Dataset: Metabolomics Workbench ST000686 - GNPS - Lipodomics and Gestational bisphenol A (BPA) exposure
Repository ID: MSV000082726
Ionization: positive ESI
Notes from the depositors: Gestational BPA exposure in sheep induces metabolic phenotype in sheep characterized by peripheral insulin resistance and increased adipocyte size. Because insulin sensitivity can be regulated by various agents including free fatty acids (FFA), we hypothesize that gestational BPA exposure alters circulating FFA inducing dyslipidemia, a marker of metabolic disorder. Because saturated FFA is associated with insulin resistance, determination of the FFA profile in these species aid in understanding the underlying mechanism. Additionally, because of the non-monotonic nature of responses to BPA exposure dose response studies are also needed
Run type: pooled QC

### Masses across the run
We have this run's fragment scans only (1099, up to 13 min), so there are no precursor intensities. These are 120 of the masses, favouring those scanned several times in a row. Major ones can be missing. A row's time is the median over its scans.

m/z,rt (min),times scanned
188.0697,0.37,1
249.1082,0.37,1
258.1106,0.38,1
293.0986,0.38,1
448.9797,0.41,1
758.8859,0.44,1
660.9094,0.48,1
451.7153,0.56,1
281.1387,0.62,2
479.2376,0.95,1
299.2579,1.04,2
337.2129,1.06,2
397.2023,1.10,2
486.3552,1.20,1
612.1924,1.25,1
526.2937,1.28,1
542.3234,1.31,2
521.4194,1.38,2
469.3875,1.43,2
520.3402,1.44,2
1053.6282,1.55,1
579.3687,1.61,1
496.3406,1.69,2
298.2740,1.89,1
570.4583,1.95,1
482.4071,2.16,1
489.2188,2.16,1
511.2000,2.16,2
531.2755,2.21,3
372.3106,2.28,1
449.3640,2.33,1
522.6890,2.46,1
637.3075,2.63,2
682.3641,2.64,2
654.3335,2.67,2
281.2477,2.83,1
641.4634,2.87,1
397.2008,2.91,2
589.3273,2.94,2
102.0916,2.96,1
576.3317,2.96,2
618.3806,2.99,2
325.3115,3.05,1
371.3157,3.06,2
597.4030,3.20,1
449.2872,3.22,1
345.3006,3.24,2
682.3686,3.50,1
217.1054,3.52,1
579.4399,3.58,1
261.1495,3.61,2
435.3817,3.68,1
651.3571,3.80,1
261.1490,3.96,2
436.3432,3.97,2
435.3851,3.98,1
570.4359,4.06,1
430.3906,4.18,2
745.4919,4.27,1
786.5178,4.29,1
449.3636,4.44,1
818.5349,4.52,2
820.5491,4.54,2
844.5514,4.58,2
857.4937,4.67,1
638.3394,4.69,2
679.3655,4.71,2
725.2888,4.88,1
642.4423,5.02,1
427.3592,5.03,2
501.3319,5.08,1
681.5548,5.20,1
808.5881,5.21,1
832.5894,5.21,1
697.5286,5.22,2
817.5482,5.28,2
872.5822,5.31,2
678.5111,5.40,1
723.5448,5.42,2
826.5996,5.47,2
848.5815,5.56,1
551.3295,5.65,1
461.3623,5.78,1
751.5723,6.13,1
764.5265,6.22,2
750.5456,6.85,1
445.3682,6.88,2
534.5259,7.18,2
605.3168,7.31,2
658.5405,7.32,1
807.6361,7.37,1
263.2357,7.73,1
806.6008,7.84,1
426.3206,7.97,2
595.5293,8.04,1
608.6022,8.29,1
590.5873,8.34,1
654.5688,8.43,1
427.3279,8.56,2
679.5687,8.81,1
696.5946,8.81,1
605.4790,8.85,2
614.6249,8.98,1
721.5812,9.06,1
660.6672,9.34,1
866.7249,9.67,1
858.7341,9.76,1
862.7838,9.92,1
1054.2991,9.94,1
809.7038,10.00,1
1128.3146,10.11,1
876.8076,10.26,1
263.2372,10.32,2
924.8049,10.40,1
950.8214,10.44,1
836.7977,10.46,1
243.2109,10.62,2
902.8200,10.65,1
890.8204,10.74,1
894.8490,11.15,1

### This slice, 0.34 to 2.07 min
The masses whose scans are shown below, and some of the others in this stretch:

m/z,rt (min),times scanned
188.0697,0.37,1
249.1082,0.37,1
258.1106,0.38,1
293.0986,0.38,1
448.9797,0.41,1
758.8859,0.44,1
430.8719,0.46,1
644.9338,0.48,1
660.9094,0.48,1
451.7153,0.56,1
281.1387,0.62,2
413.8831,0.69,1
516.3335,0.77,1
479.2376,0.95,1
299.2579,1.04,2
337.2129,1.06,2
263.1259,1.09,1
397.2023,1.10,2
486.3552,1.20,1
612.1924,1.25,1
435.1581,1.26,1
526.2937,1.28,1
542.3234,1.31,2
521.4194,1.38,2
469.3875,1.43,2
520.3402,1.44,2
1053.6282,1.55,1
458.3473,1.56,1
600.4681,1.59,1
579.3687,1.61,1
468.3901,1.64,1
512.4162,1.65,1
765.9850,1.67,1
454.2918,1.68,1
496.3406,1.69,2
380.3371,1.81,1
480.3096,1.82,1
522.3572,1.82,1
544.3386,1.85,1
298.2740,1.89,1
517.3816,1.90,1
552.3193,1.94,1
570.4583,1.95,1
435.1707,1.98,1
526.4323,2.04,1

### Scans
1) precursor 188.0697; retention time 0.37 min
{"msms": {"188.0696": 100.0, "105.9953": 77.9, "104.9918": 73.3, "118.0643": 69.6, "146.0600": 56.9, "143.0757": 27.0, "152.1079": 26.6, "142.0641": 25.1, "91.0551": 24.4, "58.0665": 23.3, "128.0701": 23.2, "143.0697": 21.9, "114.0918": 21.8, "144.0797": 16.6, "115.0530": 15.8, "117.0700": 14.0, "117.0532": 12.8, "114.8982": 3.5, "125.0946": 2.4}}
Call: Precursor loses CO2 to 144.0797, CH2O2 to 142.0641. Fragments with one fitting formula: 118.0643 C8H8N+, 117.0700 C9H9+, 114.0918 C6H12NO+, 91.0551 C7H7+.

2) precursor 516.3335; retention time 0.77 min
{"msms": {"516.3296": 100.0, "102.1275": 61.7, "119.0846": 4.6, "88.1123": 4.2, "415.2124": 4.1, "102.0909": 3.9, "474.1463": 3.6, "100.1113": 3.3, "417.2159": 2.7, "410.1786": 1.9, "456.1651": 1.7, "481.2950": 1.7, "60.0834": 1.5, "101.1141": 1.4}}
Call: Fragments with one fitting formula: 119.0846 C9H11+, 102.1275 C6H16N+, 100.1113 C6H14N+, 88.1123 C5H14N+. Tentative formulas, best first: C30H46NO6+ 0.47.

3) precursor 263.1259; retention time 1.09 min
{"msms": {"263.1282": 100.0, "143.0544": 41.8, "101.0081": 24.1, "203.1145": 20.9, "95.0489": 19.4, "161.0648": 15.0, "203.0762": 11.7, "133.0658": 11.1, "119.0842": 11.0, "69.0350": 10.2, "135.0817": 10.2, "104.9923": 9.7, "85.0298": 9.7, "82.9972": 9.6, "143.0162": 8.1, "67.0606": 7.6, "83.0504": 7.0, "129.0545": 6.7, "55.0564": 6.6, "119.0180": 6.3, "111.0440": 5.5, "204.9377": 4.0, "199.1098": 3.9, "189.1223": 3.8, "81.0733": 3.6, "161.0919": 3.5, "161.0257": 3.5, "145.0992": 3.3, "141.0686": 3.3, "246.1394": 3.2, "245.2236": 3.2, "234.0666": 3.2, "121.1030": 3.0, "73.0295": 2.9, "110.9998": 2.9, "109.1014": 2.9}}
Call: Fragments with one fitting formula: 109.1014 C8H13+.

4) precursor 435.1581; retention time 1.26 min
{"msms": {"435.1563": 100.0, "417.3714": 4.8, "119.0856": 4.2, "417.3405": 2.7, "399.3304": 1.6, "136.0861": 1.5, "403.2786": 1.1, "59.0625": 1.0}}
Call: Fragments with one fitting formula: 136.0861 C7H10N3+, 119.0856 C9H11+.

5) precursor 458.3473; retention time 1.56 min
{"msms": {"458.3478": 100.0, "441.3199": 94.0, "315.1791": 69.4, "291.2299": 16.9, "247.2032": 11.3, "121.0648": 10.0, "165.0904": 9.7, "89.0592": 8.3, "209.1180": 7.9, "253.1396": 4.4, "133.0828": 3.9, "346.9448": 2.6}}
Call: Likely formula C25H44O6 ([M+NH4]+, ion C25H48NO6+). (p = 0.99). Likely class: Benzene and substituted derivatives.
Annotated peaks: 121.0648 = C8H9O+; 165.0904 = C10H13O2+; 209.1180 = C12H17O3+; 315.1791 = C16H27O6+ (C9H21N lost); 441.3199 = C25H45O6+ (NH3 lost); 458.3478 = C25H48NO6+ precursor
Chance of each structure for C25H44O6 [M+NH4]+: CCCCCCC(C)(C)c1ccc(OCCOCCOCCOCCOCCO)cc1 50%; CCCCCCCCCc1ccc(OCCOCCOCCOCCOCCO)cc1 6%; CCC(C)CCC(CC)c1ccc(OCCOCCOCCOCCOCCO)cc1 4%; CCCCCC(C)(CC)c1ccc(OCCOCCOCCOCCOCCO)cc1 4%; none of these 36%

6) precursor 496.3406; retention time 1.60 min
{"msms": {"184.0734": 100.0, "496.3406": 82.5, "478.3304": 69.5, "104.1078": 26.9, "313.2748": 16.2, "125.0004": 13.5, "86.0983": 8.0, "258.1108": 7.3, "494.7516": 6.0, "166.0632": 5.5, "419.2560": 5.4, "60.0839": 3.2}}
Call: Lipid: LPC 16:0 (C24H50NO7P, [M+H]+). The spectrum gives chain length, not branching or attachment site.
Annotated peaks: 104.1078 = C5H14NO+; 125.0004 = C2H6O4P+; 166.0632 = C5H13NO3P+; 184.0734 = C5H15NO4P+; 313.2748 = C19H37O3+ (C5H14NO4P lost); 419.2560 = C21H40O6P+; 478.3304 = C24H49NO6P+ (H2O lost); 496.3406 = C24H51NO7P+ precursor

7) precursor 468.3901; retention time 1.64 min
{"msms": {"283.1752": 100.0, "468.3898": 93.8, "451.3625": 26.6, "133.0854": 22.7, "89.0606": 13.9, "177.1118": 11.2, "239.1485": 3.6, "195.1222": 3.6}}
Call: Likely formula C24H50O7 ([M+NH4]+, ion C24H54NO7+). (p = 0.98).
Annotated peaks: 283.1752 = C12H27O7+ (C12H27N lost); 451.3625 = C24H51O7+ (NH3 lost); 468.3898 = C24H54NO7+ precursor
Chance of each structure for C24H50O7 [M+NH4]+: Hexaethylene glycol monododecyl ether, CCCCCCCCCCCCOCCOCCOCCOCCOCCOCCO 45%; CCCCCCCCCCC(C)OCCOCCOCCOCCOCCOCCO (in silico) 4%; CCCCCCCC(CCCC)OCCOCCOCCOCCOCCOCCO 3%; none of these 48%

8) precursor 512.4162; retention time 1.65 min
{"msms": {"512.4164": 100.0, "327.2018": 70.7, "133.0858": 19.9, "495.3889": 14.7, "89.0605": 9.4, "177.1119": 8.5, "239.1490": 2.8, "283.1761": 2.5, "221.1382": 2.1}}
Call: Likely formula C26H54O8 ([M+NH4]+, ion C26H58NO8+). (p = 0.97). Likely class: Organooxygen compounds.
Annotated peaks: 89.0605 = C4H9O2+; 133.0858 = C6H13O3+; 177.1119 = C8H17O4+; 327.2018 = C14H31O8+ (C12H27N lost); 495.3889 = C26H55O8+ (NH3 lost); 512.4164 = C26H58NO8+ precursor
Chance of each structure for C26H54O8 [M+NH4]+: Dodecylheptaglycol, CCCCCCCCCCCCOCCOCCOCCOCCOCCOCCOCCO 18%; CCCCCCCCCCC(C)OCCOCCOCCOCCOCCOCCOCCO (in silico) 7%; CCCCCCCC(CCCC)OCCOCCOCCOCCOCCOCCOCCO 6%; none of these 69%

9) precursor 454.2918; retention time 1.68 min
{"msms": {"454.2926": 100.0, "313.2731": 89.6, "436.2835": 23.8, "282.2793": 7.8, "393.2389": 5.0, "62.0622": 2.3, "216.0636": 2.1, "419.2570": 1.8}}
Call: [M+H]+ of LPE 16:0, C21H44NO7P (rule-based lipid annotation). The spectrum gives chain length, not branching or attachment site.
Annotated peaks: 282.2793 = C18H36NO+ (C3H9O6P lost); 313.2731 = C19H37O3+ (C2H8NO4P lost); 393.2389 = C19H38O6P+ (C2H7NO lost); 436.2835 = C21H43NO6P+ (H2O lost); 454.2926 = C21H45NO7P+ precursor

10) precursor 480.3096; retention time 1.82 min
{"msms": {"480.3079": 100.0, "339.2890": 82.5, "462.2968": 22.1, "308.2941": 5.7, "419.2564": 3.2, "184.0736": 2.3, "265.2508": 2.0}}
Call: Lipid: LPE 18:1 (C23H46NO7P, [M+H]+).
Annotated peaks: 308.2941 = C20H38NO+ (C3H9O6P lost); 339.2890 = C21H39O3+ (C2H8NO4P lost); 462.2968 = C23H45NO6P+ (H2O lost); 480.3079 = C23H47NO7P+ precursor

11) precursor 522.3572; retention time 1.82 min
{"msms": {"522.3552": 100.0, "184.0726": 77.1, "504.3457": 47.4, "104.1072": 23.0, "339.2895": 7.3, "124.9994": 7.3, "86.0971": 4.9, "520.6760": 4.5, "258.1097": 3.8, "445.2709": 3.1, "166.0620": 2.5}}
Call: [M+H]+ of LPC 18:1, C26H52NO7P (rule-based lipid annotation).
Annotated peaks: 86.0971 = C5H12N+; 104.1072 = C5H14NO+; 124.9994 = C2H6O4P+; 184.0726 = C5H15NO4P+; 258.1097 = C8H21NO6P+; 339.2895 = C21H39O3+ (C5H14NO4P lost); 445.2709 = C23H42O6P+; 504.3457 = C26H51NO6P+ (H2O lost); 522.3552 = C26H53NO7P+ precursor

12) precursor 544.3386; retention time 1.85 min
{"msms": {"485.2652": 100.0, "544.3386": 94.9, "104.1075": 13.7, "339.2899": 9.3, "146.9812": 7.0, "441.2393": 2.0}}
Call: Appears at about the same time as scan 11, and together they fit one molecule, C26H52NO7P, as [M+H]+ there and [M+Na]+ here. The ion is then C26H52NNaO7P+.
Annotated peaks: 104.1075 = C5H14NO+; 146.9812 = C2H5NaO4P+; 339.2899 = C21H39O3+; 485.2652 = C23H43NaO7P+ (C3H9N lost); 544.3386 = C26H52NNaO7P+ precursor

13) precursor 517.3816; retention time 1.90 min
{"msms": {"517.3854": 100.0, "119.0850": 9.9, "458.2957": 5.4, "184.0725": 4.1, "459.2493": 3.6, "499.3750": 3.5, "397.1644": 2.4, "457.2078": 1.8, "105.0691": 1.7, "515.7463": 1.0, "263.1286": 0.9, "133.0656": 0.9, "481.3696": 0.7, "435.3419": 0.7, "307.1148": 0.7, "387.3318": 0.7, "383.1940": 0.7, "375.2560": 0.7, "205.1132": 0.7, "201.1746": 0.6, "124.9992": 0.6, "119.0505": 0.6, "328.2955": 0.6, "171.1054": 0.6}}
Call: Fragments with one fitting formula: 119.0850 C9H11+, 105.0691 C8H9+.

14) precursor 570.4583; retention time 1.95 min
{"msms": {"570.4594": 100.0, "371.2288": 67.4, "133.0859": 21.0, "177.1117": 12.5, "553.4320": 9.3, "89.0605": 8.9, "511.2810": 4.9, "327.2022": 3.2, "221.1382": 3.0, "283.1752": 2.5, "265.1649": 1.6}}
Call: Likely formula C29H60O9 ([M+NH4]+, ion C29H64NO9+). (p = 0.96). Likely class: Organooxygen compounds.
Annotated peaks: 89.0605 = C4H9O2+; 133.0859 = C6H13O3+; 177.1117 = C8H17O4+; 221.1382 = C10H21O5+; 327.2022 = C14H31O8+; 371.2288 = C16H35O9+ (C13H29N lost); 553.4320 = C29H61O9+ (NH3 lost); 570.4594 = C29H64NO9+ precursor
Chance of each structure for C29H60O9 [M+NH4]+: CCCCCCCCCCCC(C)OCCOCCOCCOCCOCCOCCOCCOCCO 23%; CCCCCCCCCCCCCOCCOCCOCCOCCOCCOCCOCCOCCO 6%; CCCCCCC(CCCCCC)OCCOCCOCCOCCOCCOCCOCCOCCO (in silico) 3%; none of these 68%

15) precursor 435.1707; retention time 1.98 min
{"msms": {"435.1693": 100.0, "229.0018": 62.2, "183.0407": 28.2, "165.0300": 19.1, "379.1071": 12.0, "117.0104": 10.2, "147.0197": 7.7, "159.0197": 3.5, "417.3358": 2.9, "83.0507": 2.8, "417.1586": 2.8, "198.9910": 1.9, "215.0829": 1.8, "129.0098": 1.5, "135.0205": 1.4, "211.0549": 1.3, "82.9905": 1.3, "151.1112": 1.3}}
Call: Likely formula C19H32O7P2 ([M+H]+, ion C19H33O7P2+). (p = 0.95). Likely class: Benzene and substituted derivatives.
Annotated peaks: 147.0197 = C5H8O3P+; 159.0197 = C6H8O3P+; 165.0300 = C5H10O4P+; 229.0018 = C5H11O6P2+; 379.1071 = C15H25O7P2+ (C4H8 lost); 417.1586 = C19H31O6P2+ (H2O lost); 435.1693 = C19H33O7P2+ precursor
Chance of each structure for C19H32O7P2 [M+H]+: CC(C)(C)c1ccc(OP2OCC(CO)(COP(O)O)CO2)c(C(C)(C)C)c1 (in silico) 20%; none of these 80%

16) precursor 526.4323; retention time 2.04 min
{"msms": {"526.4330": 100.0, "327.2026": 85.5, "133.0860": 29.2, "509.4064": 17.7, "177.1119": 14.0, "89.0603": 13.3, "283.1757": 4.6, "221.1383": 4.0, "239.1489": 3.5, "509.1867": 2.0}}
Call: Likely formula C27H56O8 ([M+NH4]+, ion C27H60NO8+). (p = 0.92). Likely class: Organooxygen compounds.
Annotated peaks: 239.1489 = C10H23O6+; 283.1757 = C12H27O7+; 327.2026 = C14H31O8+ (C13H29N lost); 509.4064 = C27H57O8+ (NH3 lost); 526.4330 = C27H60NO8+ precursor

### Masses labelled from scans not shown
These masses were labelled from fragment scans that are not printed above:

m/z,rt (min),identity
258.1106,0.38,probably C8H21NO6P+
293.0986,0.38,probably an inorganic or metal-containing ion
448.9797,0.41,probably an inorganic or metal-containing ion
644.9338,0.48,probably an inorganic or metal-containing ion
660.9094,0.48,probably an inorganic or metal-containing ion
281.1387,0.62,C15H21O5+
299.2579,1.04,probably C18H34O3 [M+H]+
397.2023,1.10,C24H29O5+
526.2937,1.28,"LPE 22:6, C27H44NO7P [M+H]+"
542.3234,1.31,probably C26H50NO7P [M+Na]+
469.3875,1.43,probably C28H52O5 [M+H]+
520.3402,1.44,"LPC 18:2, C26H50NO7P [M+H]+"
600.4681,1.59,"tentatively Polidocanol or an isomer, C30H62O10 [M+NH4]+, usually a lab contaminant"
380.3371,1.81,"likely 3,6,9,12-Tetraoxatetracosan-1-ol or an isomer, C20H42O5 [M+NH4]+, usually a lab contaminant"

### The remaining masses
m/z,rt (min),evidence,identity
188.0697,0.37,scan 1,unlabelled
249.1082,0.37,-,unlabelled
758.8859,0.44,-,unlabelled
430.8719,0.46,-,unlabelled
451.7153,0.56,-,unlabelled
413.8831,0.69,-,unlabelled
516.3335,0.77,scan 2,unlabelled
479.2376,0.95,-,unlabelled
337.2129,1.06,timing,probably [M+K]+ of the molecule that gives 299.2579 (C18H34O3)
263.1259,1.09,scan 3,unlabelled
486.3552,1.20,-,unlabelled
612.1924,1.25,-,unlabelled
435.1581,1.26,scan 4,unlabelled
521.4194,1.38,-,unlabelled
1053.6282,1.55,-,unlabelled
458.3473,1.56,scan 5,probably C25H44O6 [M+NH4]+
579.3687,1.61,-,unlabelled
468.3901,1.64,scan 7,"probably C24H50O7 [M+NH4]+, in a PEG-type series, so probably a contaminant"
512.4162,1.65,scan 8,"probably C26H54O8 [M+NH4]+, in a PEG-type series, so probably a contaminant"
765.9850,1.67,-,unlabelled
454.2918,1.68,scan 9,"LPE 16:0, C21H44NO7P [M+H]+"
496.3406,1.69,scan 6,"LPC 16:0, C24H50NO7P [M+H]+"
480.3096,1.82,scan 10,"LPE 18:1, C23H46NO7P [M+H]+"
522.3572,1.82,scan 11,"LPC 18:1, C26H52NO7P [M+H]+"
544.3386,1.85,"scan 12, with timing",probably [M+Na]+ of the molecule that gives 522.3572 (LPC 18:1)
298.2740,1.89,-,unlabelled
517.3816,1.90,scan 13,unlabelled
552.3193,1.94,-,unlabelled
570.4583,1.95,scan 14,probably C29H60O9 [M+NH4]+
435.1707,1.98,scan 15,probably C19H32O7P2 [M+H]+
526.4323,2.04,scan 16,probably C27H56O8 [M+NH4]+

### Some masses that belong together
- At 1.04 min, 2 masses probably come from one molecule, C18H34O3: 299.2579 [M+H]+ and 337.2129 [M+K]+.
- At 1.82 min, 2 masses probably come from one molecule, LPC 18:1 (C26H52NO7P): 522.3572 [M+H]+ and 544.3386 [M+Na]+.